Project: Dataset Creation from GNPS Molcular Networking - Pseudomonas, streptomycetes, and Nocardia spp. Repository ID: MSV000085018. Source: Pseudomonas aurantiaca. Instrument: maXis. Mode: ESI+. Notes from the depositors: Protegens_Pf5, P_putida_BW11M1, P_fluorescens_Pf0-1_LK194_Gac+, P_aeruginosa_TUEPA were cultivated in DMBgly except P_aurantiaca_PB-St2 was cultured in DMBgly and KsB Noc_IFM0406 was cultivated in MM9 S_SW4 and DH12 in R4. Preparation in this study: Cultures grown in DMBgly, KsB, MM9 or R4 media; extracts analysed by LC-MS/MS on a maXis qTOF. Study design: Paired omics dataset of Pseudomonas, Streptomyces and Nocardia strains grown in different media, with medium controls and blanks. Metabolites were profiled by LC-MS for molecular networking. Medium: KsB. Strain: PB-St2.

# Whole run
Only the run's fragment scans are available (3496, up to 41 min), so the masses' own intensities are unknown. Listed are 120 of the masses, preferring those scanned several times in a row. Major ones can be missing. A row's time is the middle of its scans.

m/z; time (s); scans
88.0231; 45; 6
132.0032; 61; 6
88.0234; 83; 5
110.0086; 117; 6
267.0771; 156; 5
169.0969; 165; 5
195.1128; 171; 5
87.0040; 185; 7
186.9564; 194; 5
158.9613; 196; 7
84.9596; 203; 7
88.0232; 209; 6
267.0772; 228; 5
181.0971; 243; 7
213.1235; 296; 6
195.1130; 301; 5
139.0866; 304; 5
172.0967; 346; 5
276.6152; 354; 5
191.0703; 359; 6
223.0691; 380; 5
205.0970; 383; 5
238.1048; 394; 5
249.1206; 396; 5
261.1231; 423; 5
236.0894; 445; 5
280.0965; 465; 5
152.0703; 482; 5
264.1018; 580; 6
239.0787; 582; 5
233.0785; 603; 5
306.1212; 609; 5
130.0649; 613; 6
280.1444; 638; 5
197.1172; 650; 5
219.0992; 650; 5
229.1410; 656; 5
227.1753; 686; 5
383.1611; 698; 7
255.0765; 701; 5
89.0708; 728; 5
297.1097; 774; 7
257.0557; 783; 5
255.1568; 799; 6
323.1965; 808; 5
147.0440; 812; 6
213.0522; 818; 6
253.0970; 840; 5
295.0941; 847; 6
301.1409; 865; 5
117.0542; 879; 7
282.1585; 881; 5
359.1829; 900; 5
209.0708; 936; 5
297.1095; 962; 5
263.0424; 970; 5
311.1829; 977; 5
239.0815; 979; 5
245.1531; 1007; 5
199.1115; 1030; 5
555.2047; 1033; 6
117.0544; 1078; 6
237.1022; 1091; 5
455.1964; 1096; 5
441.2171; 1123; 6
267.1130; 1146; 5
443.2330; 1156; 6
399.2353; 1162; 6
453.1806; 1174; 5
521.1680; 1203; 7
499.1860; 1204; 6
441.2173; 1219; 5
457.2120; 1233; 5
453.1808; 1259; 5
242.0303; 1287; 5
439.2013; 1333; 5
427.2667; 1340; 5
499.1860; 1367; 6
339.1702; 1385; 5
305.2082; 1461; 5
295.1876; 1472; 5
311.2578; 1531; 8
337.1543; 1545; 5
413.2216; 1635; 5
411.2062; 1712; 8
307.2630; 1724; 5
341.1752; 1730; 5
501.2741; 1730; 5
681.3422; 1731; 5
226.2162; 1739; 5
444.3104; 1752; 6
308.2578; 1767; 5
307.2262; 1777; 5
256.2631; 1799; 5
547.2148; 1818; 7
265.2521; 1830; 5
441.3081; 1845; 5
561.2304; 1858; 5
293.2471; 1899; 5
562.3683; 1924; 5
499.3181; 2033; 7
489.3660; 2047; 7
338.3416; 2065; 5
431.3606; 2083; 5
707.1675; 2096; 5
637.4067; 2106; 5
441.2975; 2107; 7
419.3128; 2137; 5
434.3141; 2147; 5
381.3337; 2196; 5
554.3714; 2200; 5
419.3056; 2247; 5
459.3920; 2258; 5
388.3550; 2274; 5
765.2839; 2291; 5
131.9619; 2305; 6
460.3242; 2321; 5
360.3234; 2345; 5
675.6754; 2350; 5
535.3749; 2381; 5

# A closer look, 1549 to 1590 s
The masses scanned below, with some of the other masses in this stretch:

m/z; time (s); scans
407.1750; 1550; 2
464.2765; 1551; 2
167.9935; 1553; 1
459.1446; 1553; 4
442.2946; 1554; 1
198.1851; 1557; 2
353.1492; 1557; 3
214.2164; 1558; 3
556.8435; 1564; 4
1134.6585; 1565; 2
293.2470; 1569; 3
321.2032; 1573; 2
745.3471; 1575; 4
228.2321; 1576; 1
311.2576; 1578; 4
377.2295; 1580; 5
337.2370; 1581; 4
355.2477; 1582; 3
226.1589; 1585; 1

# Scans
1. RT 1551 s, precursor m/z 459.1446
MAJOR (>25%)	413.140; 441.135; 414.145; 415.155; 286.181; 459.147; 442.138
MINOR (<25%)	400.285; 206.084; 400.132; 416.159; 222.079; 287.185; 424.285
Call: Mass differences fit H2O to 441.135, CO2 to 415.155, CH2O2 to 413.140.

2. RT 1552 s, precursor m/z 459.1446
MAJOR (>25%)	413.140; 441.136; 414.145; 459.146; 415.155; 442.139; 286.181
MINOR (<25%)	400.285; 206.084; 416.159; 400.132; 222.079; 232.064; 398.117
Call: Mass differences fit H2O to 441.136, CO2 to 415.155, CH2O2 to 413.140.

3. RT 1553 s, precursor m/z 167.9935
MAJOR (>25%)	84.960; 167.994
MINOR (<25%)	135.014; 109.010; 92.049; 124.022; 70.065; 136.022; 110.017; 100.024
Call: Tentative composition C7H6NS2+. Much of the strong signal is not assigned to this ion.

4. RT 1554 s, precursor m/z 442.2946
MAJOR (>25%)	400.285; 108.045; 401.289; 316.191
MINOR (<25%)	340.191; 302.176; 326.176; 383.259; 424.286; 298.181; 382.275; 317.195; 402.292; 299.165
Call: Composition C27H40NO4+; not identified further. Confidence 0.97.
Assigned peaks:
- m/z 108.045 C6H6NO+
- m/z 298.181 C19H24NO2+
- m/z 299.165 C19H23O3+
- m/z 302.176 C18H24NO3+
- m/z 316.191 C19H26NO3+
- m/z 326.176 C20H24NO3+
- m/z 340.191 C21H26NO3+
- m/z 382.275 C25H36NO2+ loss of C2H4O2
- m/z 383.259 C25H35O3+ loss of C2H5NO
- m/z 400.285 C25H38NO3+ loss of C2H2O
- m/z 424.286 C27H38NO3+ loss of H2O

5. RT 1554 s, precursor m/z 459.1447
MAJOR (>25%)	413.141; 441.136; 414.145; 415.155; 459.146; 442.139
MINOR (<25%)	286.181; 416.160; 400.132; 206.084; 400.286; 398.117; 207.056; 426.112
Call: Mass differences fit H2O to 441.136, CO2 to 415.155, CH2O2 to 413.141.

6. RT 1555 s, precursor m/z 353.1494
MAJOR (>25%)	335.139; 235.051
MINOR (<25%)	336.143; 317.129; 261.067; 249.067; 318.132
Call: Ion C20H21N2O4+, likely [M+H]+ of C20H20N2O4; structure open. Confidence 0.96. Likely class: Diazanaphthalenes.
Assigned peaks:
- m/z 249.067 C15H9N2O2+
- m/z 317.129 C20H17N2O2+ loss of 2 H2O
- m/z 335.139 C20H19N2O3+ loss of H2O

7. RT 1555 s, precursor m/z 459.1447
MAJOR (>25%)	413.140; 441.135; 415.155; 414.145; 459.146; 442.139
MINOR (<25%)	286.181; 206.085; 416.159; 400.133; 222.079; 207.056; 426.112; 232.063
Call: Mass differences fit H2O to 441.135, CO2 to 415.155, CH2O2 to 413.140.

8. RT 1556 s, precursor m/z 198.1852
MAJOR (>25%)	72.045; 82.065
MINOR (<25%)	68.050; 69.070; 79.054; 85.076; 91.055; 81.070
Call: [M+H]+ of C12H23NO; a weak lead is (NE)-N-[(Z)-dodec-2-enylidene]hydroxylamine, CCCCCCCCCC=CC=NO or something close to it. Confidence 0.58.
Assigned peaks:
- m/z 68.050 C4H6N+
- m/z 69.070 C5H9+
- m/z 72.045 C3H6NO+
- m/z 79.054 C6H7+
- m/z 81.070 C6H9+
- m/z 82.065 C5H8N+
- m/z 91.055 C7H7+

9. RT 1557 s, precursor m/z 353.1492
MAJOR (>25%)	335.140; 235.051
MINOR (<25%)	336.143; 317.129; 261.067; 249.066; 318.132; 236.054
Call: Ion C20H21N2O4+, likely [M+H]+ of C20H20N2O4; structure open. Confidence 0.96. Likely class: Diazanaphthalenes.
Assigned peaks:
- m/z 249.066 C15H9N2O2+
- m/z 317.129 C20H17N2O2+ loss of 2 H2O
- m/z 335.140 C20H19N2O3+ loss of H2O

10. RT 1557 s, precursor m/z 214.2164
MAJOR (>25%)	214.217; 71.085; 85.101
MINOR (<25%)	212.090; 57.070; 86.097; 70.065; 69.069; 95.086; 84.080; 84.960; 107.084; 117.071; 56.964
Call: Tentative composition C13H28NO+. Confidence 0.84.
Assigned peaks:
- m/z 57.070 C4H9+
- m/z 69.069 C5H9+
- m/z 70.065 C4H8N+
- m/z 71.085 C5H11+
- m/z 84.080 C5H10N+
- m/z 85.101 C6H13+
- m/z 86.097 C5H12N+
- m/z 95.086 C7H11+
- m/z 214.217 C13H28NO+ (precursor)

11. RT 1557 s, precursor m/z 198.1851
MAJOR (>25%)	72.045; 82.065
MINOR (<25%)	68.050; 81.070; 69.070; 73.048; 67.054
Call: [M+H]+ of C12H23NO; a weak lead is (NE)-N-[(Z)-dodec-2-enylidene]hydroxylamine, CCCCCCCCCC=CC=NO or something close to it. Confidence 0.58.
Assigned peaks:
- m/z 67.054 C5H7+
- m/z 68.050 C4H6N+
- m/z 69.070 C5H9+
- m/z 72.045 C3H6NO+
- m/z 81.070 C6H9+
- m/z 82.065 C5H8N+

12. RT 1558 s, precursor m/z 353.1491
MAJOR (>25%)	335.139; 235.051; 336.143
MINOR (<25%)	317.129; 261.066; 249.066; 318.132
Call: Ion C20H21N2O4+, likely [M+H]+ of C20H20N2O4; structure open. Confidence 0.96. Likely class: Diazanaphthalenes.
Assigned peaks:
- m/z 249.066 C15H9N2O2+
- m/z 317.129 C20H17N2O2+ loss of 2 H2O
- m/z 335.139 C20H19N2O3+ loss of H2O

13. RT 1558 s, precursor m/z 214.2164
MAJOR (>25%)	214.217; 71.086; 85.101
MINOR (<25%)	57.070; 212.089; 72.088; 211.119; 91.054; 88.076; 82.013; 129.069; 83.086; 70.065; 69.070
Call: Tentative composition C13H28NO+. This scan alone may not settle the call. Confidence 0.83.
Assigned peaks:
- m/z 57.070 C4H9+
- m/z 69.070 C5H9+
- m/z 70.065 C4H8N+
- m/z 71.086 C5H11+
- m/z 83.086 C6H11+
- m/z 85.101 C6H13+
- m/z 88.076 C4H10NO+
- m/z 214.217 C13H28NO+ (precursor)

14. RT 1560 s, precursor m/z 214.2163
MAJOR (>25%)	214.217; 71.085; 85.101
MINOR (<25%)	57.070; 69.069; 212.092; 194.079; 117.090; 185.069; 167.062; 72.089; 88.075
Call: Composition C13H28NO+; not identified further. This scan alone may not settle the call. Confidence 0.94.
Assigned peaks:
- m/z 57.070 C4H9+
- m/z 69.069 C5H9+
- m/z 71.085 C5H11+
- m/z 85.101 C6H13+
- m/z 88.075 C4H10NO+
- m/z 214.217 C13H28NO+ (precursor)

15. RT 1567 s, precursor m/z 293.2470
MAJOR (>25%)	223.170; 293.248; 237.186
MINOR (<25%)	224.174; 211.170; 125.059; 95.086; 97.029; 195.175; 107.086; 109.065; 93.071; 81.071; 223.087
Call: Composition C19H33O2+; not identified further. Confidence 0.99.
Assigned peaks:
- m/z 81.071 C6H9+
- m/z 93.071 C7H9+
- m/z 95.086 C7H11+
- m/z 97.029 C5H5O2+
- m/z 107.086 C8H11+
- m/z 109.065 C7H9O+
- m/z 125.059 C7H9O2+
- m/z 195.175 C13H23O+ loss of C6H10O
- m/z 211.170 C13H23O2+ loss of C6H10
- m/z 223.170 C14H23O2+ loss of C5H10
- m/z 237.186 C15H25O2+ loss of C4H8
- m/z 293.248 C19H33O2+ (precursor)

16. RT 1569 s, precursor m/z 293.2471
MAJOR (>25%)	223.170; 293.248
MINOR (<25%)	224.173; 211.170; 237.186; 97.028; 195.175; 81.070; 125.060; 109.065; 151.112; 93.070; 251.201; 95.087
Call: Composition C19H33O2+; not identified further. Confidence 0.99.
Assigned peaks:
- m/z 81.070 C6H9+
- m/z 93.070 C7H9+
- m/z 95.087 C7H11+
- m/z 97.028 C5H5O2+
- m/z 109.065 C7H9O+
- m/z 125.060 C7H9O2+
- m/z 151.112 C10H15O+
- m/z 195.175 C13H23O+ loss of C6H10O
- m/z 211.170 C13H23O2+ loss of C6H10
- m/z 223.170 C14H23O2+ loss of C5H10
- m/z 237.186 C15H25O2+ loss of C4H8
- m/z 251.201 C16H27O2+ loss of C3H6
- m/z 293.248 C19H33O2+ (precursor)

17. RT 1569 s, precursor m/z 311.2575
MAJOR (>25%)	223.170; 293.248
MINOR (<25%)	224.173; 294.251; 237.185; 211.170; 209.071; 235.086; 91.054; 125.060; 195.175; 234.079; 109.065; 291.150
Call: Composition C19H35O3+; not identified further. Confidence 1.00.
Assigned peaks:
- m/z 91.054 C7H7+
- m/z 109.065 C7H9O+
- m/z 125.060 C7H9O2+
- m/z 195.175 C13H23O+
- m/z 211.170 C13H23O2+
- m/z 223.170 C14H23O2+ loss of C5H12O
- m/z 237.185 C15H25O2+ loss of C4H10O
- m/z 293.248 C19H33O2+ loss of H2O

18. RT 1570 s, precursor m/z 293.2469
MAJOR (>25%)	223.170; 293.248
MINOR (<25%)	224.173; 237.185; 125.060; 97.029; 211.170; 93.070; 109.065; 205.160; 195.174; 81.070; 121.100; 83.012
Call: Composition C19H33O2+; not identified further. Confidence 0.99.
Assigned peaks:
- m/z 81.070 C6H9+
- m/z 83.012 C4H3O2+
- m/z 93.070 C7H9+
- m/z 97.029 C5H5O2+
- m/z 109.065 C7H9O+
- m/z 125.060 C7H9O2+
- m/z 195.174 C13H23O+ loss of C6H10O
- m/z 205.160 C14H21O+ loss of C5H12O
- m/z 211.170 C13H23O2+ loss of C6H10
- m/z 223.170 C14H23O2+ loss of C5H10
- m/z 237.185 C15H25O2+ loss of C4H8
- m/z 293.248 C19H33O2+ (precursor)

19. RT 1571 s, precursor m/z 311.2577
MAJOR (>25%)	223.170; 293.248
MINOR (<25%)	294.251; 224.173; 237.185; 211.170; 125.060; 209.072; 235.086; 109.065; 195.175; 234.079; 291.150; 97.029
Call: Composition C19H35O3+; not identified further. Confidence 1.00.
Assigned peaks:
- m/z 97.029 C5H5O2+
- m/z 109.065 C7H9O+
- m/z 125.060 C7H9O2+
- m/z 195.175 C13H23O+
- m/z 211.170 C13H23O2+
- m/z 223.170 C14H23O2+ loss of C5H12O
- m/z 237.185 C15H25O2+ loss of C4H10O
- m/z 293.248 C19H33O2+ loss of H2O

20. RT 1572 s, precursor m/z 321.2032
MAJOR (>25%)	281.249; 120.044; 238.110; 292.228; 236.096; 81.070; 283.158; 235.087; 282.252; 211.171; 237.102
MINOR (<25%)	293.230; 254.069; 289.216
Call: Small ions: 81.070 C6H9+.

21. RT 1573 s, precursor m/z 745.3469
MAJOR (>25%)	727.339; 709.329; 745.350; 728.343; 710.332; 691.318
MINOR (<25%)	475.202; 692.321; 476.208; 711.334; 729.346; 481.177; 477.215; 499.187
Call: Mass differences fit H2O to 727.339, 2 H2O to 709.329, 3 H2O to 691.318.

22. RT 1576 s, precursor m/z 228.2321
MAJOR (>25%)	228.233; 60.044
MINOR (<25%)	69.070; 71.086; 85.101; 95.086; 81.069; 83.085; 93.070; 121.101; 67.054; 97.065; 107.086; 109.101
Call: Ion C14H30NO+, likely [M+H]+ of C14H29NO; structure open. Confidence 0.98.
Chance of each structure for C14H29NO [M+H]+:
- N-dodecylacetamide, CCCCCCCCCCCCNC(C)=O (0.44)
- other (0.56)
Assigned peaks:
- m/z 60.044 C2H6NO+
- m/z 67.054 C5H7+
- m/z 69.070 C5H9+
- m/z 71.086 C5H11+
- m/z 81.069 C6H9+
- m/z 83.085 C6H11+
- m/z 85.101 C6H13+
- m/z 93.070 C7H9+
- m/z 95.086 C7H11+
- m/z 97.065 C6H9O+
- m/z 107.086 C8H11+
- m/z 109.101 C8H13+
- m/z 121.101 C9H13+
- m/z 228.233 C14H30NO+ (precursor)

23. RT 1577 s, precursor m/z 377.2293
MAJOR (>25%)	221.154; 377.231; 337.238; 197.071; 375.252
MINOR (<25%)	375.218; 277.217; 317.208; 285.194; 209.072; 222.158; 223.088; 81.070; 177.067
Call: Small ions: 81.070 C6H9+.

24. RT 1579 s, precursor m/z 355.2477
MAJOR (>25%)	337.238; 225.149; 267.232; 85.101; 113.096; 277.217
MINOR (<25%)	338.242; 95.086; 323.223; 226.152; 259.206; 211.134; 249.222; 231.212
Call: Composition C20H35O5+; not identified further. Confidence 1.00.
Assigned peaks:
- m/z 85.101 C6H13+
- m/z 95.086 C7H11+
- m/z 113.096 C7H13O+
- m/z 211.134 C12H19O3+
- m/z 225.149 C13H21O3+
- m/z 231.212 C17H27+
- m/z 249.222 C17H29O+
- m/z 259.206 C18H27O+
- m/z 267.232 C17H31O2+ loss of C3H4O3
- m/z 277.217 C18H29O2+ loss of C2H6O3
- m/z 323.223 C19H31O4+ loss of CH4O
- m/z 337.238 C20H33O4+ loss of H2O

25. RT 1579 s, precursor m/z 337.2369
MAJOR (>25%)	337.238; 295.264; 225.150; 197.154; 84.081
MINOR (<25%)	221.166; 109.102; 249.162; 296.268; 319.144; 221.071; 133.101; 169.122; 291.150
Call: Small ions: 169.122 C10H17O2+, 133.101 C10H13+, 109.102 C8H13+, 84.081 C5H10N+. Commonly read as 84.081 (lysine or pipecolate immonium), though other structures fit.

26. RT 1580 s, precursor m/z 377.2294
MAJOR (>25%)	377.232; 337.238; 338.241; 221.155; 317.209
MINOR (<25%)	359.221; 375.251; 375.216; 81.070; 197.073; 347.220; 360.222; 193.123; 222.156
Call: Ion C20H34NaO5+, likely [M+Na]+ of C20H34O5; structure open. Confidence 0.95.
Assigned peaks:
- m/z 81.070 C6H9+
- m/z 193.123 C12H17O2+
- m/z 221.155 C14H21O2+
- m/z 317.209 C18H30NaO3+ loss of C2H4O2
- m/z 337.238 C20H33O4+ loss of HNaO
- m/z 347.220 C19H32NaO4+ loss of CH2O
- m/z 359.221 C20H32NaO4+ loss of H2O
- m/z 377.232 C20H34NaO5+ (precursor)

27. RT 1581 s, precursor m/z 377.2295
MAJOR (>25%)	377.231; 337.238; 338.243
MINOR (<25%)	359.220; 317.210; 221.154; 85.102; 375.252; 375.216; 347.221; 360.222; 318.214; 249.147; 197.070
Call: Ion C20H34NaO5+, likely [M+Na]+ of C20H34O5; structure open. Confidence 0.95.
Assigned peaks:
- m/z 85.102 C6H13+
- m/z 221.154 C14H21O2+
- m/z 249.147 C13H22NaO3+
- m/z 317.210 C18H30NaO3+ loss of C2H4O2
- m/z 337.238 C20H33O4+ loss of HNaO
- m/z 347.221 C19H32NaO4+ loss of CH2O
- m/z 359.220 C20H32NaO4+ loss of H2O
- m/z 377.231 C20H34NaO5+ (precursor)

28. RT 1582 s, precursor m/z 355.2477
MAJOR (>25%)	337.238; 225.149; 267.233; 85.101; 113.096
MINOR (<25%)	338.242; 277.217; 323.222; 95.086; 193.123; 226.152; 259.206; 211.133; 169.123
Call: Appears at about the same time as scan 26, and the two masses fit one molecule, C20H34O5, as [M+Na]+ there and [M+H]+ here. The ion is then C20H35O5+.
Assigned peaks:
- m/z 85.101 C6H13+
- m/z 95.086 C7H11+
- m/z 113.096 C7H13O+
- m/z 169.123 C10H17O2+
- m/z 193.123 C12H17O2+
- m/z 211.133 C12H19O3+
- m/z 225.149 C13H21O3+
- m/z 259.206 C18H27O+
- m/z 267.233 C17H31O2+ loss of C3H4O3
- m/z 277.217 C18H29O2+ loss of C2H6O3
- m/z 323.222 C19H31O4+ loss of CH4O
- m/z 337.238 C20H33O4+ loss of H2O

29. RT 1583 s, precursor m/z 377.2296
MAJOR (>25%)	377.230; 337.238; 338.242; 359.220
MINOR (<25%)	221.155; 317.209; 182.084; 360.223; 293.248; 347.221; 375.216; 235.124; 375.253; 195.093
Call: Ion C20H34NaO5+, likely [M+Na]+ of C20H34O5; structure open. Confidence 0.93.
Assigned peaks:
- m/z 221.155 C14H21O2+
- m/z 293.248 C19H33O2+ loss of CHNaO3
- m/z 317.209 C18H30NaO3+ loss of C2H4O2
- m/z 337.238 C20H33O4+ loss of HNaO
- m/z 347.221 C19H32NaO4+ loss of CH2O
- m/z 359.220 C20H32NaO4+ loss of H2O
- m/z 377.230 C20H34NaO5+ (precursor)

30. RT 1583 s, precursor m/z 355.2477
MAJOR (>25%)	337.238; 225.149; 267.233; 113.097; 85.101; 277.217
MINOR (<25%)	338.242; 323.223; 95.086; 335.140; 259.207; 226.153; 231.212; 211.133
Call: Appears at about the same time as scan 26, and together they fit one molecule, C20H34O5, as [M+Na]+ there and [M+H]+ here. So this ion is probably C20H35O5+.
Assigned peaks:
- m/z 85.101 C6H13+
- m/z 95.086 C7H11+
- m/z 113.097 C7H13O+
- m/z 211.133 C12H19O3+
- m/z 225.149 C13H21O3+
- m/z 231.212 C17H27+
- m/z 259.207 C18H27O+
- m/z 267.233 C17H31O2+ loss of C3H4O3
- m/z 277.217 C18H29O2+ loss of C2H6O3
- m/z 323.223 C19H31O4+ loss of CH4O
- m/z 337.238 C20H33O4+ loss of H2O

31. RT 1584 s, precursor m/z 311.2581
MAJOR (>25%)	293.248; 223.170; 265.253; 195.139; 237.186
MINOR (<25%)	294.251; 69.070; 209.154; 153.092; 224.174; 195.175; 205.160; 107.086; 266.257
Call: Composition C19H35O3+; not identified further. Confidence 1.00.
Assigned peaks:
- m/z 69.070 C5H9+
- m/z 107.086 C8H11+
- m/z 153.092 C9H13O2+
- m/z 195.139 C12H19O2+
- m/z 195.175 C13H23O+
- m/z 209.154 C13H21O2+
- m/z 223.170 C14H23O2+ loss of C5H12O
- m/z 237.186 C15H25O2+ loss of C4H10O
- m/z 265.253 C18H33O+ loss of CH2O2
- m/z 293.248 C19H33O2+ loss of H2O

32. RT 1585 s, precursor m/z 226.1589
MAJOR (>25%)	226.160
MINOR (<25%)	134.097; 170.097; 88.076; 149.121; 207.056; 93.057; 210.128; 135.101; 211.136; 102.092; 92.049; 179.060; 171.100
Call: Composition C16H20N+; not identified further. Confidence 1.00. Likely class: Benzene and substituted derivatives.
Assigned peaks:
- m/z 92.049 C6H6N+
- m/z 93.057 C6H7N+•
- m/z 134.097 C9H12N+ loss of C7H8
- m/z 149.121 C10H15N+•
- m/z 170.097 C12H12N+ loss of C4H8
- m/z 210.128 C15H16N+ loss of CH4
- m/z 226.160 C16H20N+ (precursor)

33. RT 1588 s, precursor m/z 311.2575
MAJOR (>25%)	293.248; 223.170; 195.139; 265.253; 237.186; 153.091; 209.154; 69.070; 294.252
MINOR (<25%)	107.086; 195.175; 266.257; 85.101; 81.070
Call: Composition C19H35O3+; not identified further. Confidence 1.00.
Assigned peaks:
- m/z 69.070 C5H9+
- m/z 81.070 C6H9+
- m/z 85.101 C6H13+
- m/z 107.086 C8H11+
- m/z 153.091 C9H13O2+
- m/z 195.139 C12H19O2+
- m/z 195.175 C13H23O+
- m/z 209.154 C13H21O2+
- m/z 223.170 C14H23O2+ loss of C5H12O
- m/z 237.186 C15H25O2+ loss of C4H10O
- m/z 265.253 C18H33O+ loss of CH2O2
- m/z 293.248 C19H33O2+ loss of H2O

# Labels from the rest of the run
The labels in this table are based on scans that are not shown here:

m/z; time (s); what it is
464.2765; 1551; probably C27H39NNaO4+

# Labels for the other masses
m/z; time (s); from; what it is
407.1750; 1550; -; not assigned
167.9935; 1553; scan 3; tentatively C7H6NS2+ (the spectrum may be mixed)
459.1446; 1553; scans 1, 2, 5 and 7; not assigned
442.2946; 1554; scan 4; C27H40NO4+
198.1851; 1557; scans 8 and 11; tentatively (NE)-N-[(Z)-dodec-2-enylidene]hydroxylamine or an isomer, C12H23NO [M+H]+
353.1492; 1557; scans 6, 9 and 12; probably C20H20N2O4 [M+H]+
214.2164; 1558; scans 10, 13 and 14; tentatively C13H28NO+
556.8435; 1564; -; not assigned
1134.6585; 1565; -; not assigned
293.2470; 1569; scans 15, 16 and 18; C19H33O2+
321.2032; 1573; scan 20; not assigned
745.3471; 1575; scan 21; not assigned
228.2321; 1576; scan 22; probably C14H29NO [M+H]+
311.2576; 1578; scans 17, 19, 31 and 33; C19H35O3+
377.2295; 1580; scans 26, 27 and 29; probably C20H34O5 [M+Na]+
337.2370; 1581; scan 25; not assigned
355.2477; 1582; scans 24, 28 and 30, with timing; probably [M+H]+ of the molecule that gives 377.2295 (C20H34O5)
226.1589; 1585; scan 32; C16H20N+

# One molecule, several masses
- At 1580 s, 2 masses probably come from one molecule, C20H34O5: 377.2295 [M+Na]+ and 355.2477 [M+H]+.